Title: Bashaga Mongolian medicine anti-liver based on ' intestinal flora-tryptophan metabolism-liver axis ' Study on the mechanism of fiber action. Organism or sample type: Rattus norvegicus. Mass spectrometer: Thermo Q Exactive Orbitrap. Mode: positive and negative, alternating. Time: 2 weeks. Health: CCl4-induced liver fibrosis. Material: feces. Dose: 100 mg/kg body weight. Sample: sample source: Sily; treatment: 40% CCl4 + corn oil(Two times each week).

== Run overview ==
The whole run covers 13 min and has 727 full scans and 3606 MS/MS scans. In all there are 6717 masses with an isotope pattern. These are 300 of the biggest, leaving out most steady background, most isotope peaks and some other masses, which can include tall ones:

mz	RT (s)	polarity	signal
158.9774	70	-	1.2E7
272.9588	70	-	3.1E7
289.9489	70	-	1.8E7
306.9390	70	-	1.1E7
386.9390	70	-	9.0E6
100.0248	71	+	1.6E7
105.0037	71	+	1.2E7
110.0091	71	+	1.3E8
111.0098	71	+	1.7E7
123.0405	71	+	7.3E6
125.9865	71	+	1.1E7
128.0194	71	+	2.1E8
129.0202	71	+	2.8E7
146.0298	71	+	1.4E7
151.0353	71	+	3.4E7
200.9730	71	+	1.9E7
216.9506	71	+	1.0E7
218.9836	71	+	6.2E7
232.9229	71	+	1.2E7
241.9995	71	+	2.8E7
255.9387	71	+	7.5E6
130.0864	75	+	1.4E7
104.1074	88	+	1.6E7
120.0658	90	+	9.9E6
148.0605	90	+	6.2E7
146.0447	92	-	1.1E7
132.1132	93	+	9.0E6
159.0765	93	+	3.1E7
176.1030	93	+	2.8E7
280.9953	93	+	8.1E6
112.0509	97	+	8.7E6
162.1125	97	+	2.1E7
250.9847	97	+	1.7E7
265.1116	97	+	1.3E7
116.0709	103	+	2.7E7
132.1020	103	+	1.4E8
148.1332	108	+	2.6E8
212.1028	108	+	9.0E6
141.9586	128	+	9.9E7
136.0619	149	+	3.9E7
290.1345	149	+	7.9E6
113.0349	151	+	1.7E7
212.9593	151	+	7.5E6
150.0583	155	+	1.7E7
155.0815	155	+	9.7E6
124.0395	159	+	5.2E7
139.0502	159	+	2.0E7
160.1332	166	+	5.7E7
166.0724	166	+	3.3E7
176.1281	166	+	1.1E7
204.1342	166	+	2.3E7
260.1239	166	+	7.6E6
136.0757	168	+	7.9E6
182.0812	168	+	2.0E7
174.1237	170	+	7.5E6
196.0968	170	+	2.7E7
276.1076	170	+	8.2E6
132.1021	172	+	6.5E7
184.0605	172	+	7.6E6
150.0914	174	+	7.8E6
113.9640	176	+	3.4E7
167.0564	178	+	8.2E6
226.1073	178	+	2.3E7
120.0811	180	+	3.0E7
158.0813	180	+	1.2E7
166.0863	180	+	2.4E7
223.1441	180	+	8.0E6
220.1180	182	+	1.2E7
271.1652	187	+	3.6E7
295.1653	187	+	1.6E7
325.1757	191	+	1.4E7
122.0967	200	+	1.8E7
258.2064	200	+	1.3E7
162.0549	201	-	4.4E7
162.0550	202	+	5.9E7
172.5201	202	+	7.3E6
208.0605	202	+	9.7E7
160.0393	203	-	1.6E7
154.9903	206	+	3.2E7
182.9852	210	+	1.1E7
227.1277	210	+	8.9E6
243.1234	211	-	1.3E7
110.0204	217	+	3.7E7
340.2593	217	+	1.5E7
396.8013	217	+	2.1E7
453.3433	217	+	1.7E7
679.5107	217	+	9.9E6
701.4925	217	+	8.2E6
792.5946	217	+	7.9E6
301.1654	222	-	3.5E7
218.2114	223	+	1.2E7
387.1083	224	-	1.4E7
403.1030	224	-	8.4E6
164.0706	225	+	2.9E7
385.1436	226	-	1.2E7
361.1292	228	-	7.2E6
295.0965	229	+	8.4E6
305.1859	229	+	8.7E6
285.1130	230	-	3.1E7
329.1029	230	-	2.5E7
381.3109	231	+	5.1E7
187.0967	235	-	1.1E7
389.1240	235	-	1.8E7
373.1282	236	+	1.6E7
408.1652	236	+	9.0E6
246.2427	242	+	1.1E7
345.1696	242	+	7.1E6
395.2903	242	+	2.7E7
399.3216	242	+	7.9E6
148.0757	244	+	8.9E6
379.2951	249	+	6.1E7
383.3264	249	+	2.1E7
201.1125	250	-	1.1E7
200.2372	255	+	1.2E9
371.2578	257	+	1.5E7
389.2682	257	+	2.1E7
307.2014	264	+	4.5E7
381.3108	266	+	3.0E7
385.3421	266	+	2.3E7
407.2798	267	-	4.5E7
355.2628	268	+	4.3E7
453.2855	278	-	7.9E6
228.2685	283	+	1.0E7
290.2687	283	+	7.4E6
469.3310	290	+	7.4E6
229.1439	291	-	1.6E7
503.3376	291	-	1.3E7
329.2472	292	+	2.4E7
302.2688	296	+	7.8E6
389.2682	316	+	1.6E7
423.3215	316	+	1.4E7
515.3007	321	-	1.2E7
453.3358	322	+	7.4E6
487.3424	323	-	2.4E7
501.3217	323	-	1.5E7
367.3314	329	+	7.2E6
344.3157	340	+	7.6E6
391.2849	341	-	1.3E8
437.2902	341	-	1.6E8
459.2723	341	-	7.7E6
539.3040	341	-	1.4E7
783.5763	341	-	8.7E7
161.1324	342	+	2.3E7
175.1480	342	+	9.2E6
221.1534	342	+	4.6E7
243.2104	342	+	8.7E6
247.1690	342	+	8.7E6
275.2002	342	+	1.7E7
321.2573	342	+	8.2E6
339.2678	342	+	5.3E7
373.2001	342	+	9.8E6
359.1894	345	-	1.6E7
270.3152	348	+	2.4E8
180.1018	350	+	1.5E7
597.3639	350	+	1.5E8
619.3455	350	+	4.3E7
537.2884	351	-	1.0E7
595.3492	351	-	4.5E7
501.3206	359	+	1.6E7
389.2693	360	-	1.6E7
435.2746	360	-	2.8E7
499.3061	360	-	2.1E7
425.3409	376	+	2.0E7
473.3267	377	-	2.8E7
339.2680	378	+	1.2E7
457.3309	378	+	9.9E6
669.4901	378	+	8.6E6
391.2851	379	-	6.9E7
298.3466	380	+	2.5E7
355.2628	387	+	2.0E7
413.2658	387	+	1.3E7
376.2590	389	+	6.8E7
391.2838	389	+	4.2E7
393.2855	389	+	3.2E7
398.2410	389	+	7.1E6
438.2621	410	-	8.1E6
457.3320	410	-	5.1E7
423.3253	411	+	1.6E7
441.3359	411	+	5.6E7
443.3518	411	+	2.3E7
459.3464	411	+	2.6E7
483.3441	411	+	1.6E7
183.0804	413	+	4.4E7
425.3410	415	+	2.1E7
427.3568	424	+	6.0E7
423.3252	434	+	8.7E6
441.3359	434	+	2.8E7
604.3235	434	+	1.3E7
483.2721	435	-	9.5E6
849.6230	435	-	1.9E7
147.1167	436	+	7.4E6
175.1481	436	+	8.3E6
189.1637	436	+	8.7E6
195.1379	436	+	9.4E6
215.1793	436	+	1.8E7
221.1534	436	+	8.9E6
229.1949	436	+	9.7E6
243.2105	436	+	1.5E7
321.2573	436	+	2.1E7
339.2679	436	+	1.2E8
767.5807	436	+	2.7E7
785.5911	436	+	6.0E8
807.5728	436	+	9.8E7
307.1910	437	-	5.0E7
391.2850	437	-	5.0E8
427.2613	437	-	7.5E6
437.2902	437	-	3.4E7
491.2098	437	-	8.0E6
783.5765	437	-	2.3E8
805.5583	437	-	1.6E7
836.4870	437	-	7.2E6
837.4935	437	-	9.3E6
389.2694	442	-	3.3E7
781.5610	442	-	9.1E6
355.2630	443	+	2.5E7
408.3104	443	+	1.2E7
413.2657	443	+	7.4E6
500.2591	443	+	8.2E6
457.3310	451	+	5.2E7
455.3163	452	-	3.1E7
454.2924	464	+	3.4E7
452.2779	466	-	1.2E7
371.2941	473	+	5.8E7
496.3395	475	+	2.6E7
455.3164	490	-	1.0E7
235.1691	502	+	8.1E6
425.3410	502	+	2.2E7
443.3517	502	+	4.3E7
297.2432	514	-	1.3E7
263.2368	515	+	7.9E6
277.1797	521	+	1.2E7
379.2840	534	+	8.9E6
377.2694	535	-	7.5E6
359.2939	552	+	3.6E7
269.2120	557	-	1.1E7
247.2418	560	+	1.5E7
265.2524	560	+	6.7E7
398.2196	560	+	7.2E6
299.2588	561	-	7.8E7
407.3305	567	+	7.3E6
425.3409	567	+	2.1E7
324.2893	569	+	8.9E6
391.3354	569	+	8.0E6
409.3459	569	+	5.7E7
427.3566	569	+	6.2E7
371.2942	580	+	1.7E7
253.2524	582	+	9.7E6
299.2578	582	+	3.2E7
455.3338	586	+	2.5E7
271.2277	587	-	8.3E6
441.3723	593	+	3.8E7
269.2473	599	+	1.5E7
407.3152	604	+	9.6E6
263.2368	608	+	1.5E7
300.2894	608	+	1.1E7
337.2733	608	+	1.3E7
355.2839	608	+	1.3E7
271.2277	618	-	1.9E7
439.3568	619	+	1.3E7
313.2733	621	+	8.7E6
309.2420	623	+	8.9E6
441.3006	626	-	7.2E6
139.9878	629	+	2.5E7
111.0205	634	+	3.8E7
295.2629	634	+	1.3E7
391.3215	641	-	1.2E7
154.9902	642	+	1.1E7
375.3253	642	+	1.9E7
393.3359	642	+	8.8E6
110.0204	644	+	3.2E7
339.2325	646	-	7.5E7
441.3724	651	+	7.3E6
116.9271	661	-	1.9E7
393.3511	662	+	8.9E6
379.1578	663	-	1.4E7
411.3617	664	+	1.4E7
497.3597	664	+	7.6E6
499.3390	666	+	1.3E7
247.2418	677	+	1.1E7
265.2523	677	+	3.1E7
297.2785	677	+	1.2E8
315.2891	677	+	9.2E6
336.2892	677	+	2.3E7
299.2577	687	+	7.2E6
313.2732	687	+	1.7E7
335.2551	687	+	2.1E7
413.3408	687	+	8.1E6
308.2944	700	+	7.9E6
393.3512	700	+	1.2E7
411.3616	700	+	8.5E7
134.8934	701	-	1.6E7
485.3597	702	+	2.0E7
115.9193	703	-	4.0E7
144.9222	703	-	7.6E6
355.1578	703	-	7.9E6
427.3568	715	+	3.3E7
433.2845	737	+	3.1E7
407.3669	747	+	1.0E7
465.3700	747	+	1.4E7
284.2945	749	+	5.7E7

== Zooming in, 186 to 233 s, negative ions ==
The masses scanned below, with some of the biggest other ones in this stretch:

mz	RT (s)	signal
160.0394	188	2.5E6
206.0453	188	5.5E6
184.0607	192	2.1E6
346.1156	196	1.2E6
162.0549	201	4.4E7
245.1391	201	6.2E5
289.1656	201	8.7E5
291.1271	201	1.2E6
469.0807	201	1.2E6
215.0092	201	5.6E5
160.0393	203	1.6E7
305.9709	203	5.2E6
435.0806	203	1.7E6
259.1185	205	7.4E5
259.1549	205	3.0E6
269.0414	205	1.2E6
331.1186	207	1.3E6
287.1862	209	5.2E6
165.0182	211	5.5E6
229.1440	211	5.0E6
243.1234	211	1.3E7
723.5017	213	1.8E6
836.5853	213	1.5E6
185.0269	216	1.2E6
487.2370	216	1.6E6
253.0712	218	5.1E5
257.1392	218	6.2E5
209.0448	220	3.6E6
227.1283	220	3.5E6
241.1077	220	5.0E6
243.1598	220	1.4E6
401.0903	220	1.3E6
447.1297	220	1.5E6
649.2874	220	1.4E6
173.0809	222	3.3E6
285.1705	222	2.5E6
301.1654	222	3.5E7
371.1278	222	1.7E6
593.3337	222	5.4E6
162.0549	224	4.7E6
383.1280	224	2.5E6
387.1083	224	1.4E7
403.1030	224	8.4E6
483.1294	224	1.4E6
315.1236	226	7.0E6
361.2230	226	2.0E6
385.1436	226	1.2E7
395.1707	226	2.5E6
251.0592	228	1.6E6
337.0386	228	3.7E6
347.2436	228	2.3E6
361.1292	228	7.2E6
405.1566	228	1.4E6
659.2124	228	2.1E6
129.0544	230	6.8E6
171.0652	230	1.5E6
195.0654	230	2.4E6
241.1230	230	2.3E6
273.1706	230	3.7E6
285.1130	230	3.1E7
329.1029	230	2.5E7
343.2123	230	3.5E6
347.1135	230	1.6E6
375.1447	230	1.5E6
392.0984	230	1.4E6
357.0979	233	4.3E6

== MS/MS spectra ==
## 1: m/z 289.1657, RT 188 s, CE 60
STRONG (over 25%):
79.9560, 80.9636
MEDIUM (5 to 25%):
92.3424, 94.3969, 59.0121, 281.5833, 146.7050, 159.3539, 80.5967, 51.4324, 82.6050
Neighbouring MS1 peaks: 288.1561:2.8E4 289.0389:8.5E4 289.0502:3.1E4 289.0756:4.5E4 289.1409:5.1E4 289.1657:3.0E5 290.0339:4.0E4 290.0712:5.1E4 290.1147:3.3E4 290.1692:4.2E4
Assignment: Tentative composition C14H25O6-. A better scan would help confirm this. Much of the strong signal is not assigned to this ion. The spectrum may be mixed.

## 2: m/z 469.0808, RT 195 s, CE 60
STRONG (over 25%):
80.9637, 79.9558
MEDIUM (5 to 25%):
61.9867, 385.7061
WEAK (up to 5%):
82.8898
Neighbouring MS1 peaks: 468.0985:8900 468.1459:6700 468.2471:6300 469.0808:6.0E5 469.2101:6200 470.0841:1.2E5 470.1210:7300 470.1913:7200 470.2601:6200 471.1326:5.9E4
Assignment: Likely inorganic or metal-containing ion.

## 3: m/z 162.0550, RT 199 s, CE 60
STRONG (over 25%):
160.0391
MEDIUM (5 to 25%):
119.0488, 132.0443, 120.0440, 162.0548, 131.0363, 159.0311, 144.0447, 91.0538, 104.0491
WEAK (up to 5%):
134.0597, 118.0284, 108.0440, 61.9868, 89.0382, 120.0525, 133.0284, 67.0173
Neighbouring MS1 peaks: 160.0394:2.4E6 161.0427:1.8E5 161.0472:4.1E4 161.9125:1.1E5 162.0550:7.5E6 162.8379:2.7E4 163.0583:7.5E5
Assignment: Neutral losses: CH2O to 132.0443, C2H2O to 120.0440, HNCO to 119.0488.

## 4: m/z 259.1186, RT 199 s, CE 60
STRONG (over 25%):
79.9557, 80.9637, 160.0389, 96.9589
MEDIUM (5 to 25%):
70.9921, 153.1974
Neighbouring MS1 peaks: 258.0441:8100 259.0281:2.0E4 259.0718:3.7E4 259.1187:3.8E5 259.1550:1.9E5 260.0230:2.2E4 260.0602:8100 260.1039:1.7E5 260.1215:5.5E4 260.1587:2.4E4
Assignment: Tentative composition C12H19O6-. A better scan would help confirm this. Much of the strong signal is not assigned to this ion.

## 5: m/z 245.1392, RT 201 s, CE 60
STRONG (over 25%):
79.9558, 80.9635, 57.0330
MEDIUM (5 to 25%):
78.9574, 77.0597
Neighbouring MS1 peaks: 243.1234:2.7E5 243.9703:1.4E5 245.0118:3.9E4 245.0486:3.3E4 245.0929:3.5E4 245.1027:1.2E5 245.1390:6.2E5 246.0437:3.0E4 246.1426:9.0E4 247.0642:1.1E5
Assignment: Tentative composition C12H21O5-. A better scan would help confirm this. Much of the strong signal is not assigned to this ion.

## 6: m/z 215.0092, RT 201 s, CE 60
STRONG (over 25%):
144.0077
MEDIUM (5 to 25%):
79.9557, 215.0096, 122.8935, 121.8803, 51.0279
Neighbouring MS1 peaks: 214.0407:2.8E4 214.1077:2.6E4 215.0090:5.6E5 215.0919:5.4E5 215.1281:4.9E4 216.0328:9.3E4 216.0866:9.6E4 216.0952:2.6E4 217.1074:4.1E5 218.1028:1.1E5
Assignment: Likely inorganic or metal-containing ion. A better scan would help confirm this. The spectrum may be mixed.

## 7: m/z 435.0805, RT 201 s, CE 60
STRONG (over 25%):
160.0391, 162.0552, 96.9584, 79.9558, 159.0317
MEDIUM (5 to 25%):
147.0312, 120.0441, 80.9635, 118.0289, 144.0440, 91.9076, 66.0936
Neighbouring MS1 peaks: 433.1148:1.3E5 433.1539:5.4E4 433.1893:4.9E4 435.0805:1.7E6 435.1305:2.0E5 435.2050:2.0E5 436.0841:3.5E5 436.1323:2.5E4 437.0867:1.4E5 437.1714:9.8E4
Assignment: Likely inorganic or metal-containing ion. A better scan would help confirm this.

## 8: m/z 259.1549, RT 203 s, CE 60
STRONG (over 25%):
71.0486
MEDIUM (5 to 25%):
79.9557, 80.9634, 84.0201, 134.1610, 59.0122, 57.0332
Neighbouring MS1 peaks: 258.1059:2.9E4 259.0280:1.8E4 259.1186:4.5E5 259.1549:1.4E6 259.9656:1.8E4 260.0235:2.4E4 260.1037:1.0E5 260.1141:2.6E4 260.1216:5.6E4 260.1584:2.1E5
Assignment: The ion is C13H23O5-. Much of the strong signal is not assigned to this ion.

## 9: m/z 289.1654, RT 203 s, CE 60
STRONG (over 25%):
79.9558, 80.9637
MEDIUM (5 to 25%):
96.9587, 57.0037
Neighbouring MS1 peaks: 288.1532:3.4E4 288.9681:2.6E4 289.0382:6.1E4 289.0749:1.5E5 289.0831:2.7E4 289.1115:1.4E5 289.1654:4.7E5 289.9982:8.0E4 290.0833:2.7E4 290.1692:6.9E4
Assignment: Tentative composition C14H25O6-. A better scan would help confirm this. Much of the strong signal is not assigned to this ion.

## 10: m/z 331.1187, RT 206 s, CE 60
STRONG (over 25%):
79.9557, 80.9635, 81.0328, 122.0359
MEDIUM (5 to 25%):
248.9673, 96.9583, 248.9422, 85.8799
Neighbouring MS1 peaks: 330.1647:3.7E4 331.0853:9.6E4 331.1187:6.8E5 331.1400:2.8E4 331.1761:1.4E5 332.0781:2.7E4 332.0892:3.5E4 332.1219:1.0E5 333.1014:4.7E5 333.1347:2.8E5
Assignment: Tentative composition C18H19O6-. Another ion of the same compound would help confirm this. Much of the strong signal is not assigned to this ion.

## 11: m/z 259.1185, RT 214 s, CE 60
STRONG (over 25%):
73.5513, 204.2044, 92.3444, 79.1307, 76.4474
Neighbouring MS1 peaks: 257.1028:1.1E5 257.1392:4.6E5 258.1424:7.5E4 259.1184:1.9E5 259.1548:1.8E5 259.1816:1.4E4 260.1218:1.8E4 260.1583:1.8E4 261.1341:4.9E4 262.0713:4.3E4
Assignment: Tentative composition C12H19O6-. A better scan would help confirm this. Much of the strong signal is not assigned to this ion. The spectrum may be mixed.

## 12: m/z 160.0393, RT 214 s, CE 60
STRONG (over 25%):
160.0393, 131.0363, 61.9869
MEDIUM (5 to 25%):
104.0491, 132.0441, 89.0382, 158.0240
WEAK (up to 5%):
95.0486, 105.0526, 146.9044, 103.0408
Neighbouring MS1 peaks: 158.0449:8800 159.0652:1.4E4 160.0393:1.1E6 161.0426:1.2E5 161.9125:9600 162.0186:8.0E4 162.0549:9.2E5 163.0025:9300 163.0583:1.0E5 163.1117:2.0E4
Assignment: Neutral losses: CO to 132.0441. Fragments with one fitting formula: 103.0408 C4H7O3-.

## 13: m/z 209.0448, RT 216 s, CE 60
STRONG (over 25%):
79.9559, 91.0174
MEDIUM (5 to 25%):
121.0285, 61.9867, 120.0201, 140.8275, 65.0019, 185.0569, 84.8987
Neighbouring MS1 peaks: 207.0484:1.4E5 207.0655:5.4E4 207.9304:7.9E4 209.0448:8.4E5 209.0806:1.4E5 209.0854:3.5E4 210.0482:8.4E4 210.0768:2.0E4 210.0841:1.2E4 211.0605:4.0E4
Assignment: Tentative composition C10H9O5-. Much of the strong signal is not assigned to this ion.

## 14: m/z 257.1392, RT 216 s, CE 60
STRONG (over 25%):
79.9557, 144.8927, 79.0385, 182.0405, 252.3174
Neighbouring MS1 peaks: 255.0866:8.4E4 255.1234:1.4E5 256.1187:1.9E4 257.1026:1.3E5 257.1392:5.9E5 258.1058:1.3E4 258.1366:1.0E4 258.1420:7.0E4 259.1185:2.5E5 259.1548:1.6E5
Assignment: Tentative composition C13H21O5-. Much of the strong signal is not assigned to this ion.

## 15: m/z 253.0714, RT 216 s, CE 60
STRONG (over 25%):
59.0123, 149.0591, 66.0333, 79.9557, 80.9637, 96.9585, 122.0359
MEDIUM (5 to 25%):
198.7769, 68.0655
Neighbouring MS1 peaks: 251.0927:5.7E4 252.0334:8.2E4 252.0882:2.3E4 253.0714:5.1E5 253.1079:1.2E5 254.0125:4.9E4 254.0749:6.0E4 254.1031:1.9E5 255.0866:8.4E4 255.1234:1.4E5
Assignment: Tentative composition C12H13O6-. Much of the strong signal is not assigned to this ion.

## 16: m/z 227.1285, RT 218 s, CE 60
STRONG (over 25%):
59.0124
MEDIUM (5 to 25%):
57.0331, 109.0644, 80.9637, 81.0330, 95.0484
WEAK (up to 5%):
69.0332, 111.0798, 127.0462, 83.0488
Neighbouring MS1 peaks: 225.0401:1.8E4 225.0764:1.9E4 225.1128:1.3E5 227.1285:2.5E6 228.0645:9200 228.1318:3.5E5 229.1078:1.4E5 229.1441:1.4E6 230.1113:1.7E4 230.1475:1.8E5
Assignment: Tentative composition C12H19O4-. Much of the strong signal is not assigned to this ion.

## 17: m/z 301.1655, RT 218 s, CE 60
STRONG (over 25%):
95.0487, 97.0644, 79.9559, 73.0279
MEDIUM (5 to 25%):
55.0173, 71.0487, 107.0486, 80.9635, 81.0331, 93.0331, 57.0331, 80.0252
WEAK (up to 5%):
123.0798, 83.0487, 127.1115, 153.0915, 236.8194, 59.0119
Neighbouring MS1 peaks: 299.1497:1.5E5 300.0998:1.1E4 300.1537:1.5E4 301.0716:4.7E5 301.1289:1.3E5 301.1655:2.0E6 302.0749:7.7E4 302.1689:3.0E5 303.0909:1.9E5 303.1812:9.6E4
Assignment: C15H25O6-; most likely C15H26O6 as [M-H]-. No structure assigned. Much of the strong signal is not assigned to this ion.

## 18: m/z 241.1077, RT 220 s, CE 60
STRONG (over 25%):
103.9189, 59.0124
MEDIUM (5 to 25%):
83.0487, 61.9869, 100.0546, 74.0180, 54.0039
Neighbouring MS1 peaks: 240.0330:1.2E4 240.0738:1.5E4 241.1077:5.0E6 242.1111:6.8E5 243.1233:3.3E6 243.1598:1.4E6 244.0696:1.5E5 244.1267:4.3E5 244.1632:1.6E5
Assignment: Likely inorganic or metal-containing ion. A better scan would help confirm this.

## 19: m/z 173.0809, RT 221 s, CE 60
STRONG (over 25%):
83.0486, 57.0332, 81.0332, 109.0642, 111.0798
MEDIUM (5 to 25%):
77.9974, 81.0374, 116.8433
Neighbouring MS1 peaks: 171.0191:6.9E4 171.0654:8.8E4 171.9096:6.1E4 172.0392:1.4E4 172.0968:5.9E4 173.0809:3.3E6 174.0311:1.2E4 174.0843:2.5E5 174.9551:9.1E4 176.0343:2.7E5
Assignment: C8H13O4-; most likely C8H14O4 as [M-H]-. No structure assigned. Much of the strong signal is not assigned to this ion.

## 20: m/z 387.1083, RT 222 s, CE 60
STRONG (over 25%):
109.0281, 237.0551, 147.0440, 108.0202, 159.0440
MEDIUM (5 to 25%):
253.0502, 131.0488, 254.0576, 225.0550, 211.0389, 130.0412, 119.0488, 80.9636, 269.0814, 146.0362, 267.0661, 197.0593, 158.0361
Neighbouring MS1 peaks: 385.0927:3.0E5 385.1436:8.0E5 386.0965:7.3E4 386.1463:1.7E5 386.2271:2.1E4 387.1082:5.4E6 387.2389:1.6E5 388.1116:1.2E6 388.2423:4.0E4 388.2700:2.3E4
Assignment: Fragments with one fitting formula: 146.0362 C7H4N3O-, 130.0412 C7H4N3-.

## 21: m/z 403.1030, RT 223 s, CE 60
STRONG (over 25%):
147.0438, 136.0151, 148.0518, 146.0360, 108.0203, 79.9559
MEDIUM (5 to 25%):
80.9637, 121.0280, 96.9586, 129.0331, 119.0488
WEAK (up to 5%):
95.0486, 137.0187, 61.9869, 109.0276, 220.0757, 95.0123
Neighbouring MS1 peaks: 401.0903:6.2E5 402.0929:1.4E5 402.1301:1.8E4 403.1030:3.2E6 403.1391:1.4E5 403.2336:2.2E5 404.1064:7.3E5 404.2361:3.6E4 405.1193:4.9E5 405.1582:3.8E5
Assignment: Tentative composition C20H19O9-. Another ion of the same compound would help confirm this.

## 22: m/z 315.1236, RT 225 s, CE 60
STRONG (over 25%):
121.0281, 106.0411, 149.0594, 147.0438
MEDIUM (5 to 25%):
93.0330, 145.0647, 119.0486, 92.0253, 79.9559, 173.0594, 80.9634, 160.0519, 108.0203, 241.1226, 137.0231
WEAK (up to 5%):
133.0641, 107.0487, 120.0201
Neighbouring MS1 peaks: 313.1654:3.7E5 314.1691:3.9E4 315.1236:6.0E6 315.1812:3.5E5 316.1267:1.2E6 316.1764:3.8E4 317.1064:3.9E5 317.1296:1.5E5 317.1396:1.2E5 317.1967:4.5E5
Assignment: Tentative composition C18H19O5-.

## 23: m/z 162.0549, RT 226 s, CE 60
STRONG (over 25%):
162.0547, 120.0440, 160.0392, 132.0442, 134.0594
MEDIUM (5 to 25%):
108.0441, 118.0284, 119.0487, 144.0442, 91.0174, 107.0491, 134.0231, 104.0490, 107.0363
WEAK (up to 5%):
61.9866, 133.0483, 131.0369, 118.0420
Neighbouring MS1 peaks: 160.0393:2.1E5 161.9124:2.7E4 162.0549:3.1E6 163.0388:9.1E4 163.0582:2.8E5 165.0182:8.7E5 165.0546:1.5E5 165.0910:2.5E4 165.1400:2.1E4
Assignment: Neutral losses: H2O to 144.0442, CH2O to 132.0442, C2H2O to 120.0440, HNCO to 119.0487. Fragments with one fitting formula: 107.0363 C4H3N4-.

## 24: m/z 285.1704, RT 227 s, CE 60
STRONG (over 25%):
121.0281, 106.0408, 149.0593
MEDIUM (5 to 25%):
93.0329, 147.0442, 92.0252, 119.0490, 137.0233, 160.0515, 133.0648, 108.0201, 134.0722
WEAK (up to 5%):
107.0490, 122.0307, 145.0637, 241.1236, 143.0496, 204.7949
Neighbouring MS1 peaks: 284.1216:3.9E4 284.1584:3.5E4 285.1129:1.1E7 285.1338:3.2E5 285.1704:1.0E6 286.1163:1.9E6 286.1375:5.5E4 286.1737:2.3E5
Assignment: Tentative composition C15H25O5-. A better scan would help confirm this. The spectrum may be mixed.

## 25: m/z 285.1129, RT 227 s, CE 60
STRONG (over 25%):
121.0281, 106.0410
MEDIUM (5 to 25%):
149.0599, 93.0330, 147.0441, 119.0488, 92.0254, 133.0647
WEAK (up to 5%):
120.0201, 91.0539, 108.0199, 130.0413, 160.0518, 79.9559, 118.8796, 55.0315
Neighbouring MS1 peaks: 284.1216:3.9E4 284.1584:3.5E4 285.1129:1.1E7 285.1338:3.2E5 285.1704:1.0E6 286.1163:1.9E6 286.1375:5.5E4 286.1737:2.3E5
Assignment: Tentative composition C17H17O4-.

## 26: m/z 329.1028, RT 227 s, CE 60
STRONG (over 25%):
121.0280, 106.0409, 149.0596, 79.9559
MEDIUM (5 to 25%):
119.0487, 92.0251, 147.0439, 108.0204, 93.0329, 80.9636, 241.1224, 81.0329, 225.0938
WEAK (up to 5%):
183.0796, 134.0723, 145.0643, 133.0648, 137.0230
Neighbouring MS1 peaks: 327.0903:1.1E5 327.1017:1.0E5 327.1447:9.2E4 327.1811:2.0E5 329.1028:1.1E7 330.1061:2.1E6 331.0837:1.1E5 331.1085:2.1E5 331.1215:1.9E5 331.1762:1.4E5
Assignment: C18H17O6-; most likely C18H18O6 as [M-H]-. No structure assigned.

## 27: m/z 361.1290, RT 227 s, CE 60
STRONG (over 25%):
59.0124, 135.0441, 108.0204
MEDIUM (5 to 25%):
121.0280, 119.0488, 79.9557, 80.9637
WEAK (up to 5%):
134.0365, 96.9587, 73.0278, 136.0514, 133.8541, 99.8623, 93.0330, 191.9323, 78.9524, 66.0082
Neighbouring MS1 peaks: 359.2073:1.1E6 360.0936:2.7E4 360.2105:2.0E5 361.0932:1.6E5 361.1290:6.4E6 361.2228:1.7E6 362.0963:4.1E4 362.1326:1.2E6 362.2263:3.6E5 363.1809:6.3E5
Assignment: Tentative composition C19H21O7-. Another ion of the same compound would help confirm this.

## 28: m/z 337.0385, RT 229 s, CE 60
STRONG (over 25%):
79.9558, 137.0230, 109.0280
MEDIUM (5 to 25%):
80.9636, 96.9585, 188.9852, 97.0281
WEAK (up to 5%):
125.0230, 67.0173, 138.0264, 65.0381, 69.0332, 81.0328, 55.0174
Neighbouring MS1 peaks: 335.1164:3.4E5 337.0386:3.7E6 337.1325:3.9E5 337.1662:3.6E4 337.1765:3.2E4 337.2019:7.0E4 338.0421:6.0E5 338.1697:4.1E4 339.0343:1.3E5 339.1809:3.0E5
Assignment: C15H13O7S-; most likely C15H14O7S as [M-H]-. No structure assigned.

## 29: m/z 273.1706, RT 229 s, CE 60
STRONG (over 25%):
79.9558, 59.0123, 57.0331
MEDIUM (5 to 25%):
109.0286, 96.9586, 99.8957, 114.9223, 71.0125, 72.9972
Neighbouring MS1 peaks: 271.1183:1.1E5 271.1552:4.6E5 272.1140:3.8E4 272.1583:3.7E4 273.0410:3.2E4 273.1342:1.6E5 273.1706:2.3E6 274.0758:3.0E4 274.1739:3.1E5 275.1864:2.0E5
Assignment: The ion is C14H25O5-. A better scan would help confirm this. Much of the strong signal is not assigned to this ion.

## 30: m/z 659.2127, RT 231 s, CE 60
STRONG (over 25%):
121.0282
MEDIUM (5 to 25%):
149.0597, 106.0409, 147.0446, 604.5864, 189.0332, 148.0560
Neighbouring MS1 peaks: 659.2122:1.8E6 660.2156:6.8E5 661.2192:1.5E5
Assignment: Elutes with scan 26, and the two masses fit one molecule, C18H18O6, as [M-H]- there and [2M-H]- here. The ion is then C36H35O12-.

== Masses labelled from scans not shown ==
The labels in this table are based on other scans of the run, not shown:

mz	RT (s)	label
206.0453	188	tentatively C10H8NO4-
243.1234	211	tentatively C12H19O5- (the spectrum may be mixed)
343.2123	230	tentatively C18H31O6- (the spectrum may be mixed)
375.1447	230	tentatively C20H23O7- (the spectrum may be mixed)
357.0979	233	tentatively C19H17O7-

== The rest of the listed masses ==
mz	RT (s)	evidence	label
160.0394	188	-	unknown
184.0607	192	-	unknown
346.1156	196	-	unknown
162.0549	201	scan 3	unknown
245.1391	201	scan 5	tentatively C12H21O5- (the spectrum may be mixed)
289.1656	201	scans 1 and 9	tentatively C14H25O6- (the spectrum may be mixed)
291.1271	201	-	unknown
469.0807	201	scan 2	probably an inorganic or metal-containing ion
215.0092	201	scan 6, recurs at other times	probably an inorganic or metal-containing ion (perhaps background, or a peak's tail)
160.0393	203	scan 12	unknown
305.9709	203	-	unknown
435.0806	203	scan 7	probably an inorganic or metal-containing ion
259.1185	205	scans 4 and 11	tentatively C12H19O6- (the spectrum may be mixed)
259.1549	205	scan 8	probably C13H23O5- (the spectrum may be mixed)
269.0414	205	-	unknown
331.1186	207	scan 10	tentatively C18H19O6- (the spectrum may be mixed)
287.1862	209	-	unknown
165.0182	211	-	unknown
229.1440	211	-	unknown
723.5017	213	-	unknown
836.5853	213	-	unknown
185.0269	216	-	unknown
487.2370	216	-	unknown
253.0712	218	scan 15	tentatively C12H13O6- (the spectrum may be mixed)
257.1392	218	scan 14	tentatively C13H21O5- (the spectrum may be mixed)
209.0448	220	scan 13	tentatively C10H9O5- (the spectrum may be mixed)
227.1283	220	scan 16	tentatively C12H19O4- (the spectrum may be mixed)
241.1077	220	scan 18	probably an inorganic or metal-containing ion
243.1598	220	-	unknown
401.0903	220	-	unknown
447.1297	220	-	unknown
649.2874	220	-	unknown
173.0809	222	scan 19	probably C8H14O4 [M-H]- (the spectrum may be mixed)
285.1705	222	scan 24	tentatively C15H25O5- (the spectrum may be mixed)
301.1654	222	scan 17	probably C15H26O6 [M-H]- (the spectrum may be mixed)
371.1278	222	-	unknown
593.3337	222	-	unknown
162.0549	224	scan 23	unknown
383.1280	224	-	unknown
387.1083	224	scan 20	unknown
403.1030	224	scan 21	tentatively C20H19O9-
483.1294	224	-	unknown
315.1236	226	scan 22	tentatively C18H19O5-
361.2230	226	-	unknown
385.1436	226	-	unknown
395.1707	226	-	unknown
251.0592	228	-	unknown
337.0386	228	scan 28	probably C15H14O7S [M-H]-
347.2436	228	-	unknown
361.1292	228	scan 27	tentatively C19H21O7-
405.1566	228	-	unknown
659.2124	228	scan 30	tentatively C36H35O12-
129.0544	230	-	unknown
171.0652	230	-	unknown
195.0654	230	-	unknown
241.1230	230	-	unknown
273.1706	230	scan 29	probably C14H25O5- (the spectrum may be mixed)
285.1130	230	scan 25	tentatively C17H17O4-
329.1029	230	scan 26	probably C18H18O6 [M-H]-
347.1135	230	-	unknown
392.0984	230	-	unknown